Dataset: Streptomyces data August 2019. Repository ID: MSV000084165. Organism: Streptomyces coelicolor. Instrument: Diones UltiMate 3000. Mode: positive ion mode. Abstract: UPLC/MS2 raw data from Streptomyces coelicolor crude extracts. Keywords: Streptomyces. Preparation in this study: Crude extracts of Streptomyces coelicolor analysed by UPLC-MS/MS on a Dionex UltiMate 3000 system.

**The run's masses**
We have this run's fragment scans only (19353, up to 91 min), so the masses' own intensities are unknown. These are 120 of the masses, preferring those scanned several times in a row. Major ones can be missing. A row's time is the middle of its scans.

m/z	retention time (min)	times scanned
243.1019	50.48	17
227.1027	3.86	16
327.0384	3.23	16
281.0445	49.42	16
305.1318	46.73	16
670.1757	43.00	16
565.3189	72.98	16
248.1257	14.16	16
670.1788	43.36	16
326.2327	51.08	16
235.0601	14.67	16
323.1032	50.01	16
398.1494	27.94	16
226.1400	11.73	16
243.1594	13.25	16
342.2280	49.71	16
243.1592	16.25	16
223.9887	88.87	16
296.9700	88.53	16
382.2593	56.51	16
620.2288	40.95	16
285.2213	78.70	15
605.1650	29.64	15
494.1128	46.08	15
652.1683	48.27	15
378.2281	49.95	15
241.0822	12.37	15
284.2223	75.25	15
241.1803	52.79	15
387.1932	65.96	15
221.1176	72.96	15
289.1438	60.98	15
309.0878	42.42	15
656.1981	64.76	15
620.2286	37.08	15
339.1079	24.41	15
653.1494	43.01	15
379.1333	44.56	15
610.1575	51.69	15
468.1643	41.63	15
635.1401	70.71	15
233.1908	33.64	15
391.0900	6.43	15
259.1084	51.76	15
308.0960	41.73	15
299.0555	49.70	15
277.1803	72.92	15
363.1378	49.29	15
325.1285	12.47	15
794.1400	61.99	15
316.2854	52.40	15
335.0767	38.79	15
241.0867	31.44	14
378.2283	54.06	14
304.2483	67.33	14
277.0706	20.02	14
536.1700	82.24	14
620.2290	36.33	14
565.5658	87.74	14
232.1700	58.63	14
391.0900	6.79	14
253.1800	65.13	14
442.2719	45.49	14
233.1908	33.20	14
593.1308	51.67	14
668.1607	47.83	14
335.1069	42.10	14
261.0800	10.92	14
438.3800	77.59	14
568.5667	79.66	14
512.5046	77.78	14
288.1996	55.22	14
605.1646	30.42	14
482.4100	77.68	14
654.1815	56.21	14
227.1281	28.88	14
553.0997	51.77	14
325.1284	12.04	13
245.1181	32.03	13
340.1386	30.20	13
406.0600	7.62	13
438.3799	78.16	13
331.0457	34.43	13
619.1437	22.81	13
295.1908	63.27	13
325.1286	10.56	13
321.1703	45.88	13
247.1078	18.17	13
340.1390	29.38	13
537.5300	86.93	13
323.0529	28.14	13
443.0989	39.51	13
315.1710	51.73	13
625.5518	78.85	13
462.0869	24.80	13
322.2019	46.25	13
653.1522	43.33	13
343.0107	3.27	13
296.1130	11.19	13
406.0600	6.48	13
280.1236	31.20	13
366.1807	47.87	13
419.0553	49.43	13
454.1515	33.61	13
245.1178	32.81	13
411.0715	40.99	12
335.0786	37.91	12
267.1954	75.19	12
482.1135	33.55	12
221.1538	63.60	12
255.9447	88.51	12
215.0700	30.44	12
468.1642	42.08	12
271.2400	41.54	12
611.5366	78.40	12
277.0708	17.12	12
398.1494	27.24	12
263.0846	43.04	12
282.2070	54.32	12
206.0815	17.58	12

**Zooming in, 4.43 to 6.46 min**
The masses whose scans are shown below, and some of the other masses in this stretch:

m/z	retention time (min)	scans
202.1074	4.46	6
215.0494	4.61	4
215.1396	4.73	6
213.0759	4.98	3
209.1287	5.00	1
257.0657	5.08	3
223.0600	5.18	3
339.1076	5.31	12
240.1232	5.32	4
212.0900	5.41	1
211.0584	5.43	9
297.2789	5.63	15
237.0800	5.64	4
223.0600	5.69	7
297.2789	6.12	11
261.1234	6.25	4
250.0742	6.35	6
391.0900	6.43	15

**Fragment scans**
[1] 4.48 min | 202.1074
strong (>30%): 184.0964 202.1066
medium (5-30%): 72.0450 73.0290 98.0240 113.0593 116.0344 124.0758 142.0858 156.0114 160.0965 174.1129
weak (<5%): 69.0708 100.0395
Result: The ion is C9H16NO4+. Estimated probability 1.00.
Peak formulas, by exact mass:
  202.1066 C9H16NO4+ precursor
  184.0964 C9H14NO3+ loss of H2O
  174.1129 C8H16NO3+ loss of CO
  160.0965 C7H14NO3+ loss of C2H2O
  142.0858 C7H12NO2+ loss of C2H4O2
  124.0758 C7H10NO+ loss of C2H6O3
  116.0344 C4H6NO3+ loss of C5H10O
  113.0593 C6H9O2+ loss of C3H7NO2
  100.0395 C4H6NO2+
  98.0240 C4H4NO2+
  73.0290 C3H5O2+
  72.0450 C3H6NO+

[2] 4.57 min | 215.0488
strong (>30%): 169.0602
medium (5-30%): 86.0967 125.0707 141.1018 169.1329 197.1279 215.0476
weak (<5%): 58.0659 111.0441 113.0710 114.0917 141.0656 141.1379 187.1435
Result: Ion formula probably C8H11N2O3S+. This spectrum alone may not be enough to confirm it. Estimated probability 0.66.
Peak formulas, by exact mass:
  215.0476 C8H11N2O3S+ precursor
  169.0602 C7H9N2O3+ loss of CH2S
  125.0707 C6H9N2O+ loss of C2H2O2S

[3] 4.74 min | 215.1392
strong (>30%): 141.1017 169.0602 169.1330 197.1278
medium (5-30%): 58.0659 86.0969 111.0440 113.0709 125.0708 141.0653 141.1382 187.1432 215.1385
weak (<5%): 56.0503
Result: Ion formula probably C10H19N2O3+. Estimated probability 0.62.
Chance of each structure for C10H18N2O3 [M+H]+:
  CC(C)CC1NC(=O)C(C(C)O)NC1=O (0.14)
  3-butan-2-yl-6-(1-hydroxyethyl)piperazine-2,5-dione, CCC(C)C1NC(=O)C(C(C)O)NC1=O (in silico) (0.03)
  not listed (0.83)
Peak formulas, by exact mass:
  215.1385 C10H19N2O3+ precursor
  197.1278 C10H17N2O2+ loss of H2O
  187.1432 C9H19N2O2+ loss of CO
  169.1330 C9H17N2O+ loss of CH2O2
  141.1382 C8H17N2+ loss of C2H2O3
  141.1017 C7H13N2O+ loss of C3H6O2
  141.0653 C6H9N2O2+ loss of C4H10O
  125.0708 C6H9N2O+ loss of C4H10O2
  113.0709 C5H9N2O+
  111.0440 C6H7O2+
  86.0969 C5H12N+
  58.0659 C3H8N+
  56.0503 C3H6N+

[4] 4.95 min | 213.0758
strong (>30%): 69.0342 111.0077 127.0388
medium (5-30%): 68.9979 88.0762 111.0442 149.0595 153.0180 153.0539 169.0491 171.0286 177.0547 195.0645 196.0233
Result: Likely formula C10H12O5 ([M+H]+, ion C10H13O5+). Estimated probability 0.99.
Chance of each structure for C10H12O5 [M+H]+:
  CC(O)CC(=O)Cc1cc(O)cc(=O)o1 (in silico) (0.14)
  not listed (0.86)
Peak formulas, by exact mass:
  195.0645 C10H11O4+ loss of H2O
  177.0547 C10H9O3+ loss of 2 H2O
  171.0286 C7H7O5+ loss of C3H6
  169.0491 C8H9O4+ loss of C2H4O
  153.0539 C8H9O3+ loss of C2H4O2
  153.0180 C7H5O4+ loss of C3H8O
  149.0595 C9H9O2+ loss of CH2O2 + H2O
  127.0388 C6H7O3+ loss of C4H6O2
  111.0442 C6H7O2+
  111.0077 C5H3O3+
  69.0342 C4H5O+
  68.9979 C3HO2+

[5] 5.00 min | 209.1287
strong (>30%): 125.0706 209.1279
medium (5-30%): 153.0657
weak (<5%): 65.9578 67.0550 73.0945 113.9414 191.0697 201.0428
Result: The ion is C11H17N2O2+. Estimated probability 0.98.
Peak formulas, by exact mass:
  209.1279 C11H17N2O2+ precursor
  153.0657 C7H9N2O2+ loss of C4H8
  125.0706 C6H9N2O+ loss of C5H8O

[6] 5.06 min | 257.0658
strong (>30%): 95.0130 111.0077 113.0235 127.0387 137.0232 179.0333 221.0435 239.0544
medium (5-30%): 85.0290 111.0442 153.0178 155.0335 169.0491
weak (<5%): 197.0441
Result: The ion is C11H13O7+. Estimated probability 0.99.
Peak formulas, by exact mass:
  239.0544 C11H11O6+ loss of H2O
  221.0435 C11H9O5+ loss of 2 H2O
  179.0333 C9H7O4+ loss of C2H6O3
  169.0491 C8H9O4+ loss of C3H4O3
  155.0335 C7H7O4+
  153.0178 C7H5O4+
  137.0232 C7H5O3+
  127.0387 C6H7O3+
  113.0235 C5H5O3+
  111.0442 C6H7O2+
  111.0077 C5H3O3+
  95.0130 C5H3O2+
  85.0290 C4H5O2+

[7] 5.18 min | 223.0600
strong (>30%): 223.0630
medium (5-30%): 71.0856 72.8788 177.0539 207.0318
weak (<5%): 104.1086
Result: Precursor loses CH2O2 to 177.0539.

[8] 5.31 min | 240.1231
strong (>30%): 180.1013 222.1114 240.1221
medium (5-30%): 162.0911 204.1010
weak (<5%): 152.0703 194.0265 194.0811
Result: Likely formula C12H17NO4 ([M+H]+, ion C12H18NO4+). Estimated probability 0.96.
Peak formulas, by exact mass:
  240.1221 C12H18NO4+ precursor
  222.1114 C12H16NO3+ loss of H2O
  204.1010 C12H14NO2+ loss of 2 H2O
  194.0811 C10H12NO3+ loss of C2H6O
  180.1013 C10H14NO2+ loss of C2H4O2
  162.0911 C10H12NO+ loss of C2H6O3
  152.0703 C8H10NO2+ loss of C4H8O2

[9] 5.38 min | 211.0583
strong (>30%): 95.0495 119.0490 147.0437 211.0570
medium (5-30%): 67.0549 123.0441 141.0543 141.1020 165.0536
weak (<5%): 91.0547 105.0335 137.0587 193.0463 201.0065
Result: Ion formula probably C8H12NaO5+. This ion alone may not settle the call. Estimated probability 0.71.
Peak formulas, by exact mass:
  211.0570 C8H12NaO5+ precursor
  141.0543 C7H9O3+ loss of CH3NaO2
  137.0587 C8H9O2+
  123.0441 C7H7O2+
  119.0490 C8H7O+
  95.0495 C6H7O+
  91.0547 C7H7+
  67.0549 C5H7+

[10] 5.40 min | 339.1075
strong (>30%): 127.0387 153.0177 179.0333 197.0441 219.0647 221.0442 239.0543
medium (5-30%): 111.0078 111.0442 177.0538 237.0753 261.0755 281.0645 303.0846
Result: The ion is C16H19O8+. Estimated probability 0.98.
Peak formulas, by exact mass:
  303.0846 C16H15O6+ loss of 2 H2O
  281.0645 C13H13O7+ loss of C3H6O
  261.0755 C14H13O5+ loss of C2H6O3
  239.0543 C11H11O6+
  237.0753 C12H13O5+
  221.0442 C11H9O5+
  219.0647 C12H11O4+
  197.0441 C9H9O5+
  179.0333 C9H7O4+
  177.0538 C10H9O3+
  153.0177 C7H5O4+
  127.0387 C6H7O3+
  111.0442 C6H7O2+
  111.0078 C5H3O3+

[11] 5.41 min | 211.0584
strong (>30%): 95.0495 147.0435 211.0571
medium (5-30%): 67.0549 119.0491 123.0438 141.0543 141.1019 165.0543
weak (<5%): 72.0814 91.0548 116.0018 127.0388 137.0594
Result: Fragments with one fitting formula: 95.0495 C6H7O+, 67.0549 C5H7+. Ranked ion formulas (unconfirmed): C4H12N4O4P+ 0.40.

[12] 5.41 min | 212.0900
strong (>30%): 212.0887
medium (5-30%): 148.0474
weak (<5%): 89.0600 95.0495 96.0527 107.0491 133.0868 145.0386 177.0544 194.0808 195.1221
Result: Fragments with one fitting formula: 107.0491 C7H7O+, 89.0600 C4H9O2+. Commonly read as 89.0600 (polyethylene glycol unit), though other structures fit.

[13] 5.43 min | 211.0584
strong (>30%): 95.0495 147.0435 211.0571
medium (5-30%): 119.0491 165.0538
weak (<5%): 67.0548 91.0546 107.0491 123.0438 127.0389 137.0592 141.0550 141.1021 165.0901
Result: Fragments with one fitting formula: 95.0495 C6H7O+, 67.0548 C5H7+. Ranked ion formulas (unconfirmed): C4H12N4O4P+ 0.32.

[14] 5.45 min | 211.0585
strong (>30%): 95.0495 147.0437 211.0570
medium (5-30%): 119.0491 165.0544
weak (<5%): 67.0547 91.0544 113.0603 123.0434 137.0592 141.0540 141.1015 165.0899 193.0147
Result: Fragments with one fitting formula: 95.0495 C6H7O+, 91.0544 C7H7+, 67.0547 C5H7+. Ranked ion formulas (unconfirmed): C4H12N4O4P+ 0.44.

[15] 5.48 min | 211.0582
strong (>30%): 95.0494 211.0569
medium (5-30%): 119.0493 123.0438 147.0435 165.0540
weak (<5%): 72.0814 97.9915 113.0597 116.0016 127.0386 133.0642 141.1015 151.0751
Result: Ion formula probably C8H12NaO5+. This ion alone may not settle the call. Estimated probability 0.78.
Peak formulas, by exact mass:
  211.0569 C8H12NaO5+ precursor
  127.0386 C6H7O3+ loss of C2H5NaO2
  123.0438 C7H7O2+
  119.0493 C8H7O+
  113.0597 C6H9O2+ loss of C2H3NaO3
  95.0494 C6H7O+

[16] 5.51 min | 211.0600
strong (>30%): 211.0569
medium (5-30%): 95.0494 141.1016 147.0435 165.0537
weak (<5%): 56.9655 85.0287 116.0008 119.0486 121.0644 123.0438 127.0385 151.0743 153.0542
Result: Precursor loses CH2O2 to 165.0537, CH2O2 + H2O to 147.0435. Fragments with one fitting formula: 95.0494 C6H7O+, 85.0287 C4H5O2+.

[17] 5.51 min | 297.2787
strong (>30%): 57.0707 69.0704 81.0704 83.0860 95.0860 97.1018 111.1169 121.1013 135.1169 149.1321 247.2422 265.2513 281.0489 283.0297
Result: A weak lead: FA 18:1 methyl ester, C19H36O2, [M+H]+. Estimated probability 0.63.
Peak formulas, by exact mass:
  265.2513 C18H33O+ loss of CH4O
  247.2422 C18H31+
  149.1321 C11H17+
  135.1169 C10H15+
  121.1013 C9H13+
  111.1169 C8H15+
  97.1018 C7H13+
  95.0860 C7H11+
  83.0860 C6H11+
  81.0704 C6H9+
  69.0704 C5H9+
  57.0707 C4H9+

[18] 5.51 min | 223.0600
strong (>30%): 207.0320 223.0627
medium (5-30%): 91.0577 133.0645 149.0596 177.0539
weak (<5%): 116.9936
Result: Precursor loses CH2O2 to 177.0539, C2H2O3 to 149.0596.

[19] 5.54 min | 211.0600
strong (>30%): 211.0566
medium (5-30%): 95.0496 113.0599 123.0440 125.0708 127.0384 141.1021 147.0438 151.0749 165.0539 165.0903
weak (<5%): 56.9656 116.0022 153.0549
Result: Precursor loses CH2O2 to 165.0539, CH2O2 + H2O to 147.0438. Fragments with one fitting formula: 153.0549 C8H9O3+, 123.0440 C7H7O2+, 113.0599 C6H9O2+, 95.0496 C6H7O+.

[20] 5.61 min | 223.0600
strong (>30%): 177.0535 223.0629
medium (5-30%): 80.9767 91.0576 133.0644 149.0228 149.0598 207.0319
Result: Precursor loses CH2O2 to 177.0535, C2H2O3 to 149.0598.

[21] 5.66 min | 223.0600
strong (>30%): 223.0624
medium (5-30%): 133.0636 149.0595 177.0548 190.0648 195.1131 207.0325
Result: Precursor loses CH2O2 to 177.0548, C2H2O3 to 149.0595.

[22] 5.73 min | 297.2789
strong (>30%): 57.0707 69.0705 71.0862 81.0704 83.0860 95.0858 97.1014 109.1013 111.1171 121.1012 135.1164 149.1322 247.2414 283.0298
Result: A weak lead: FA 18:1 methyl ester, C19H36O2, [M+H]+. Estimated probability 0.64.
Peak formulas, by exact mass:
  247.2414 C18H31+
  149.1322 C11H17+
  135.1164 C10H15+
  121.1012 C9H13+
  111.1171 C8H15+
  109.1013 C8H13+
  97.1014 C7H13+
  95.0858 C7H11+
  83.0860 C6H11+
  81.0704 C6H9+
  71.0862 C5H11+
  69.0705 C5H9+
  57.0707 C4H9+

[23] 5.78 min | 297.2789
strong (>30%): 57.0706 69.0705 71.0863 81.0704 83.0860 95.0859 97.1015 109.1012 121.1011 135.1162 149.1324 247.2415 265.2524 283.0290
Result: A weak lead: FA 18:1 methyl ester, C19H36O2, [M+H]+. Estimated probability 0.64.
Peak formulas, by exact mass:
  265.2524 C18H33O+ loss of CH4O
  247.2415 C18H31+
  149.1324 C11H17+
  135.1162 C10H15+
  121.1011 C9H13+
  109.1012 C8H13+
  97.1015 C7H13+
  95.0859 C7H11+
  83.0860 C6H11+
  81.0704 C6H9+
  71.0863 C5H11+
  69.0705 C5H9+
  57.0706 C4H9+

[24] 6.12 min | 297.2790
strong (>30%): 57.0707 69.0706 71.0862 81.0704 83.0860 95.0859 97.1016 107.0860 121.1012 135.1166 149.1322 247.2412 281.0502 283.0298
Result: A weak lead: FA 18:1 methyl ester, C19H36O2, [M+H]+. Estimated probability 0.63.
Peak formulas, by exact mass:
  247.2412 C18H31+
  149.1322 C11H17+
  135.1166 C10H15+
  121.1012 C9H13+
  107.0860 C8H11+
  97.1016 C7H13+
  95.0859 C7H11+
  83.0860 C6H11+
  81.0704 C6H9+
  71.0862 C5H11+
  69.0706 C5H9+
  57.0707 C4H9+

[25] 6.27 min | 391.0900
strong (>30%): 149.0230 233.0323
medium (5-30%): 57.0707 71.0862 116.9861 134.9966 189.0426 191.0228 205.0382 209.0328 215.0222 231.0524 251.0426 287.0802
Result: Likely calcium adduct ion: CaC14H23O10+. Estimated probability 0.59.

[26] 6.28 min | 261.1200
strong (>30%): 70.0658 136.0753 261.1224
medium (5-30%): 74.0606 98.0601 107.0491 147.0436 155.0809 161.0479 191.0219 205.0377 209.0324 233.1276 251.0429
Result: Fragments with one fitting formula: 107.0491 C7H7O+, 98.0601 C5H8NO+, 74.0606 C3H8NO+, 70.0658 C4H8N+. Commonly read as 70.0658 (proline immonium), though other structures fit.

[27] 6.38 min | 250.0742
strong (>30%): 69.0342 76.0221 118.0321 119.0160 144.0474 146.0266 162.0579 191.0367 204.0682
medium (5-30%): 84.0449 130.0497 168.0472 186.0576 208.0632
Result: Likely formula C9H15NO5S ([M+H]+, ion C9H16NO5S+). Estimated probability 1.00. Likely class: Carboxylic acids and derivatives.
Chance of each structure for C9H15NO5S [M+H]+:
  CC(=O)NC(CSCC(C)C(=O)O)C(=O)O (0.35)
  3-[(2R)-2-acetamido-2-carboxyethyl]sulfanylbutanoic acid, CC(=O)NC(CSC(C)CC(=O)O)C(=O)O (0.26)
  not listed (0.39)
Peak formulas, by exact mass:
  208.0632 C7H14NO4S+ loss of C2H2O
  204.0682 C8H14NO3S+ loss of CH2O2
  191.0367 C7H11O4S+ loss of C2H5NO
  186.0576 C8H12NO2S+ loss of CH2O2 + H2O
  168.0472 C8H10NOS+
  162.0579 C6H12NO2S+ loss of C3H4O3
  146.0266 C5H8NO2S+
  144.0474 C6H10NOS+
  130.0497 C5H8NO3+
  119.0160 C4H7O2S+
  118.0321 C4H8NOS+
  84.0449 C4H6NO+
  76.0221 C2H6NS+
  69.0342 C4H5O+

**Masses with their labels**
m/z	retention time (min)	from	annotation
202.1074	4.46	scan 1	C9H16NO4+
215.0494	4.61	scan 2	tentatively C8H11N2O3S+
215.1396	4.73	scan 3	tentatively C10H19N2O3+
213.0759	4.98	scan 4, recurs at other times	probably C10H12O5 [M+H]+ (perhaps background, or a peak's tail)
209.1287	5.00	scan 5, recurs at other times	C11H17N2O2+ (perhaps background, or a peak's tail)
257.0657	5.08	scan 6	C11H13O7+
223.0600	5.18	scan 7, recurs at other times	unknown (perhaps background, or a peak's tail)
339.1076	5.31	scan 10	C16H19O8+
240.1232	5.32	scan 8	probably C12H17NO4 [M+H]+
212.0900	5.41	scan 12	unknown
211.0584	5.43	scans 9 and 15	tentatively C8H12NaO5+
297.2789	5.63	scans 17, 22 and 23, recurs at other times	tentatively FA 18:1 methyl ester, C19H36O2 [M+H]+ (perhaps background, or a peak's tail)
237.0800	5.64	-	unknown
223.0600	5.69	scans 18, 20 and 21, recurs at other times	unknown (perhaps background, or a peak's tail)
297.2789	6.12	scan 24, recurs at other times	tentatively FA 18:1 methyl ester, C19H36O2 [M+H]+ (perhaps background, or a peak's tail)
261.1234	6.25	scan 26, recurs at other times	unknown (perhaps background, or a peak's tail)
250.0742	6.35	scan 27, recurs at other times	probably C9H15NO5S [M+H]+ (perhaps background, or a peak's tail)
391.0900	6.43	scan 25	probably a calcium adduct ion